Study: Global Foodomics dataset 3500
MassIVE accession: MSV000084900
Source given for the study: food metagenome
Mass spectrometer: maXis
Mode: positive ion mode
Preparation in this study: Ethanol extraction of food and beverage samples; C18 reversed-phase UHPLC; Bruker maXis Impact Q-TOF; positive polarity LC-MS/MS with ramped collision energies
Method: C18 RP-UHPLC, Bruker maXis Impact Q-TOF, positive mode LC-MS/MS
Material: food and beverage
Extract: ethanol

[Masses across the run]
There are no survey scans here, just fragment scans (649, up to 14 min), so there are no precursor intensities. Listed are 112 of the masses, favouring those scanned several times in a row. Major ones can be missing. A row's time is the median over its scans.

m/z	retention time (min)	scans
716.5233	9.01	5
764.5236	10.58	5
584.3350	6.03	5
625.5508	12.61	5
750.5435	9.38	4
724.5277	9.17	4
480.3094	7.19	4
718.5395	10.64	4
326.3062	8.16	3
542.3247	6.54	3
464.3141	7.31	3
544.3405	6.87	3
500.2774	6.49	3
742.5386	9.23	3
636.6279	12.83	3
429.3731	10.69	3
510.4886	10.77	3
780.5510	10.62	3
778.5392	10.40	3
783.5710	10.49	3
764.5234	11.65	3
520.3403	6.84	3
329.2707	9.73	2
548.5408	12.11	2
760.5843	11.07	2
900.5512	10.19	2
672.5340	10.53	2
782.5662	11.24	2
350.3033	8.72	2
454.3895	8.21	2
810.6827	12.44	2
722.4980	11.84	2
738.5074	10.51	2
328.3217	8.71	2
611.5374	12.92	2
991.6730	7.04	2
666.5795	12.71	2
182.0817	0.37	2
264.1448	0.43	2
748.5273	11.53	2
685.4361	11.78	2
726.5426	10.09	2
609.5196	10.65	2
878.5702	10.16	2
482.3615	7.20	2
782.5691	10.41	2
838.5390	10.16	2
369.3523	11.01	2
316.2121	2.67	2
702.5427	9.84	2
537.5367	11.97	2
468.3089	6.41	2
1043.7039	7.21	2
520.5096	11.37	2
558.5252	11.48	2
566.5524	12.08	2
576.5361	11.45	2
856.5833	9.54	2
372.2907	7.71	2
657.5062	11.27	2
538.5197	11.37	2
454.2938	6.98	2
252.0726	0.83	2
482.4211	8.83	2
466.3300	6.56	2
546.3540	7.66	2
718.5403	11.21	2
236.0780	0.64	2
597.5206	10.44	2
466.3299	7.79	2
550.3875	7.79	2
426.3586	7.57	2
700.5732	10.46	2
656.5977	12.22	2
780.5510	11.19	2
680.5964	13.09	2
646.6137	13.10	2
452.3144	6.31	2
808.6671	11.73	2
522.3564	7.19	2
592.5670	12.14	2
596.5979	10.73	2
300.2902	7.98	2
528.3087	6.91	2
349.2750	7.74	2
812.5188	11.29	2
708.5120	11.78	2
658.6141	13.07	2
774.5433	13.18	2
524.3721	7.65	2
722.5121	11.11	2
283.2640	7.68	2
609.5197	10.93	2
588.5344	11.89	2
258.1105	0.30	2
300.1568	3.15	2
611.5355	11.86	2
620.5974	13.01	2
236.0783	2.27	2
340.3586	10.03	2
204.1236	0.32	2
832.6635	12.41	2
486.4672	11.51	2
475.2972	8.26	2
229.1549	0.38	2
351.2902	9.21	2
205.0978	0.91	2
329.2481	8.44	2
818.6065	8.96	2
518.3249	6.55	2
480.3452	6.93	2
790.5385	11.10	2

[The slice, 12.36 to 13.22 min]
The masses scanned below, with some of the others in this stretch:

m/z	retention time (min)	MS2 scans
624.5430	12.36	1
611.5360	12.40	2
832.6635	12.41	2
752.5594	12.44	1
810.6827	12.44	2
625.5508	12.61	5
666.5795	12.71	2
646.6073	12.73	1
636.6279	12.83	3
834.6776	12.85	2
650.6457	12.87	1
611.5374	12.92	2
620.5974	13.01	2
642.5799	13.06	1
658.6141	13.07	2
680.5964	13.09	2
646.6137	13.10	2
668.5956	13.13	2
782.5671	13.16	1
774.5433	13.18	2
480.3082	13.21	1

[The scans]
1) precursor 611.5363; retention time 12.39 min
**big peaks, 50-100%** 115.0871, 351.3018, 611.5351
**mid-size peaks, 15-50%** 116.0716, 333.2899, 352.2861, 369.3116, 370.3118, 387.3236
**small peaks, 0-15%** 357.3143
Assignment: C36H71N2O5+; most likely C36H70N2O5 as [M+H]+. No structure assigned. Class: Carboxylic acids and derivatives.
Peak formulas, by exact mass:
  m/z 115.0871 C5H11N2O+
  m/z 116.0716 C5H10NO2+
  m/z 351.3018 C21H39N2O2+
  m/z 352.2861 C21H38NO3+
  m/z 357.3143 C20H41N2O3+
  m/z 369.3116 C21H41N2O3+
  m/z 387.3236 C21H43N2O4+
Ranked candidates for C36H70N2O5 [M+H]+:
  CCCCCCCCCCCCCC(CC(=O)NC(CCCN)C(=O)O)OC(=O)CCCCCCCCCCCC(C)C (in silico) 8%
  CCCCCCCCCCCCCCC(=O)OC(CCCCCCCCCCCCC)CC(=O)NC(CCCN)C(=O)O (in silico) 3%
  CC(C)CCCCCCCCCCCC(=O)OC(CCCCCCCCCCC(C)C)CC(=O)NC(CCCN)C(=O)O (in silico) 3%
  none of these 86%

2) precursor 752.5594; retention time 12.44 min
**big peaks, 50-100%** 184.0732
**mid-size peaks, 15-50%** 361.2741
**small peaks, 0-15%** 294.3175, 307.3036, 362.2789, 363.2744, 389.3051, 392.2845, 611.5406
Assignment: Ion formula C43H79NO7P+; adduct and structure open. Class: Glycerophospholipids.
Peak formulas, by exact mass:
  m/z 294.3175 C20H40N+
  m/z 361.2741 C23H37O3+
  m/z 389.3051 C25H41O3+
  m/z 611.5406 C41H71O3+

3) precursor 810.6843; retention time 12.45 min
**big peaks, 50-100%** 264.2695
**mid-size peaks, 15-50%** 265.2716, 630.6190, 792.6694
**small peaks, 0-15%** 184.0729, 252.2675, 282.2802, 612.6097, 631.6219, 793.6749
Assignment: Fragments are those of a hexosylceramide. Mass fits HexCer 18:1;O2/24:1, C48H91NO8, as [M+H]+.
Peak formulas, by exact mass:
  m/z 264.2695 C18H34N+
  m/z 282.2802 C18H36NO+
  m/z 612.6097 C42H78NO+
  m/z 630.6190 C42H80NO2+

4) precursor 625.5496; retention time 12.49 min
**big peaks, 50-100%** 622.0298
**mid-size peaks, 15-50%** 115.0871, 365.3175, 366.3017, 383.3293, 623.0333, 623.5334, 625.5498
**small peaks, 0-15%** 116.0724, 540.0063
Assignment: Ion formula C37H73N2O5+; adduct and structure open.

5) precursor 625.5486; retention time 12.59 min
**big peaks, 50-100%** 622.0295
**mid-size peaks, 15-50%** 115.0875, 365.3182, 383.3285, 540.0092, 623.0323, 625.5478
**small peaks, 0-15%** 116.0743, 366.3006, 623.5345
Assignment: Ion formula C37H73N2O5+; adduct and structure open. Much of the strong signal is not assigned to this ion.

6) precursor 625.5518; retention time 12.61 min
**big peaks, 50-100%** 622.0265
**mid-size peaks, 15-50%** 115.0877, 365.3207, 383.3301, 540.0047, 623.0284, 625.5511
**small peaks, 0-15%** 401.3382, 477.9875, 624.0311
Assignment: Ion formula C37H73N2O5+; adduct and structure open. Much of the strong signal is not assigned to this ion.

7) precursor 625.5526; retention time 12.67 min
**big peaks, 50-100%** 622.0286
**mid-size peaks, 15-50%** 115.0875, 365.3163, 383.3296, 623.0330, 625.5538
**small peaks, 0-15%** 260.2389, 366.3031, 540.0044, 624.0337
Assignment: Ion formula C37H73N2O5+; adduct and structure open. Much of the strong signal is not assigned to this ion.

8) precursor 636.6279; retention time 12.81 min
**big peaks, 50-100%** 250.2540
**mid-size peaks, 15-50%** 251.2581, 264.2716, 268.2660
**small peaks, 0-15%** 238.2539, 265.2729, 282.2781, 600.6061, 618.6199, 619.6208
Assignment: A weak lead: Cer 41:1;O2, C41H81NO3, [M+H]+. This scan alone may not settle the call.
Peak formulas, by exact mass:
  m/z 238.2539 C16H32N+
  m/z 250.2540 C17H32N+
  m/z 618.6199 C41H80NO2+ (loss of H2O)

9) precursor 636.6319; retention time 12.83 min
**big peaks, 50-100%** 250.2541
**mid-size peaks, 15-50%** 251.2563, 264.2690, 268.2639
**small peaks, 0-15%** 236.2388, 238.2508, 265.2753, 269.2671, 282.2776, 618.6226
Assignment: C41H82NO3+; most likely C41H81NO3 as [M+H]+. No structure assigned. Class: Sphingolipids.
Peak formulas, by exact mass:
  m/z 236.2388 C16H30N+
  m/z 250.2541 C17H32N+
  m/z 264.2690 C18H34N+
  m/z 268.2639 C17H34NO+
  m/z 618.6226 C41H80NO2+ (loss of H2O)

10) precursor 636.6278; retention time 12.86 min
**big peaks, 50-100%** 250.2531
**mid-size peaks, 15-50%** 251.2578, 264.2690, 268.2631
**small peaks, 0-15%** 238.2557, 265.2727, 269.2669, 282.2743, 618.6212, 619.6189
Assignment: C41H82NO3+; most likely C41H81NO3 as [M+H]+. No structure assigned. Class: Sphingolipids. This scan alone may not settle the call.
Peak formulas, by exact mass:
  m/z 250.2531 C17H32N+
  m/z 264.2690 C18H34N+
  m/z 618.6212 C41H80NO2+ (loss of H2O)

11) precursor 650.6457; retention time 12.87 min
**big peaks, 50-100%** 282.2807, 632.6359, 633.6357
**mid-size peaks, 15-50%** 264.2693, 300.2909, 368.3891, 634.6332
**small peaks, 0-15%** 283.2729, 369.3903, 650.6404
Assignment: Cer 18:1;O2/24:0, C42H83NO3, [M+H]+; ceramide by its class-specific fragments. Double-bond positions are not determined.
Peak formulas, by exact mass:
  m/z 264.2693 C18H34N+
  m/z 282.2807 C18H36NO+
  m/z 300.2909 C18H38NO2+
  m/z 368.3891 C24H50NO+
  m/z 632.6359 C42H82NO2+ (loss of H2O)
  m/z 650.6404 precursor

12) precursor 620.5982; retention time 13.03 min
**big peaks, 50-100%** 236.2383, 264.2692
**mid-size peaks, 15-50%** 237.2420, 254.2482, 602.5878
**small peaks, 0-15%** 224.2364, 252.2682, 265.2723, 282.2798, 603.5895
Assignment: Level 3: Cer 40:2;O2 | C40H77NO3 | [M+H]+.
Peak formulas, by exact mass:
  m/z 236.2383 C16H30N+
  m/z 254.2482 C16H32NO+
  m/z 264.2692 C18H34N+
  m/z 282.2798 C18H36NO+
  m/z 602.5878 C40H76NO2+ (loss of H2O)

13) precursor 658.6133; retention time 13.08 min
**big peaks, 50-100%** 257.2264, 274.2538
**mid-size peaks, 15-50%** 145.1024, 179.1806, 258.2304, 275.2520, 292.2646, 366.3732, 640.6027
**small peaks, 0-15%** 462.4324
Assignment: C43H80NO3+; most likely C43H79NO3 as [M+H]+. No structure assigned.
Peak formulas, by exact mass:
  m/z 145.1024 C11H13+
  m/z 179.1806 C13H23+
  m/z 257.2264 C19H29+
  m/z 274.2538 C19H32N+
  m/z 292.2646 C19H34NO+
  m/z 366.3732 C24H48NO+
  m/z 462.4324 C30H56NO2+
  m/z 640.6027 C43H78NO2+ (loss of H2O)

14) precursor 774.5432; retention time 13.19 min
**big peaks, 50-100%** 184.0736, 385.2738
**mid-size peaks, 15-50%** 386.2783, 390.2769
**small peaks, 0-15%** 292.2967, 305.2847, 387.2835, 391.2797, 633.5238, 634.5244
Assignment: Ion formula C45H77NO7P+; adduct and structure open. Class: Glycerophospholipids.
Peak formulas, by exact mass:
  m/z 305.2847 C21H37O+
  m/z 390.2769 C20H41NO4P+
  m/z 634.5244 C42H68NO3+

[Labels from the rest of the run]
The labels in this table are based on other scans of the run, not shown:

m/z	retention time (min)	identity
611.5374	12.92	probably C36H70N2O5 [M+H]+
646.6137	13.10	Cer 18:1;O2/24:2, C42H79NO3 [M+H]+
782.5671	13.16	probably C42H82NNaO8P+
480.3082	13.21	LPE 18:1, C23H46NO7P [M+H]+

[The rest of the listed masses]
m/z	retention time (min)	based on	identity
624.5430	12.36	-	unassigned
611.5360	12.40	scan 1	probably C36H70N2O5 [M+H]+
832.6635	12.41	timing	probably [M+Na]+ of the molecule that gives 810.6827 (HexCer 18:1;O2/24:1)
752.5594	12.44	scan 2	C43H79NO7P+
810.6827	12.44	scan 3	HexCer 18:1;O2/24:1, C48H91NO8 [M+H]+
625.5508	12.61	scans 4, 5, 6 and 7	probably C37H73N2O5+
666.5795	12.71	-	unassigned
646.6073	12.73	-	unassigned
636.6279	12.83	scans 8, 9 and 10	tentatively Cer 41:1;O2, C41H81NO3 [M+H]+
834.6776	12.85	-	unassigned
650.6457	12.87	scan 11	Cer 18:1;O2/24:0, C42H83NO3 [M+H]+
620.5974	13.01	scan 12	Cer 40:2;O2, C40H77NO3 [M+H]+
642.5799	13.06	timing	probably [M+Na]+ of the molecule that gives 620.5974 (Cer 40:2;O2)
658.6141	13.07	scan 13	probably C43H79NO3 [M+H]+
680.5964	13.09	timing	probably [M+Na]+ of the molecule that gives 658.6141 (C43H79NO3)
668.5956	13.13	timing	probably [M+Na]+ of the molecule that gives 646.6137 (Cer 18:1;O2/24:2)
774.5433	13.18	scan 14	C45H77NO7P+

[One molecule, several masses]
- At 12.44 min, 2 masses probably come from one molecule, HexCer 18:1;O2/24:1 (C48H91NO8): 810.6827 [M+H]+ and 832.6635 [M+Na]+.
- At 13.01 min, 2 masses probably come from one molecule, Cer 40:2;O2 (C40H77NO3): 620.5974 [M+H]+ and 642.5799 [M+Na]+.
- At 13.07 min, 2 masses probably come from one molecule, C43H79NO3: 658.6141 [M+H]+ and 680.5964 [M+Na]+.
- At 13.10 min, 2 masses probably come from one molecule, Cer 18:1;O2/24:2 (C42H79NO3): 646.6137 [M+H]+ and 668.5956 [M+Na]+.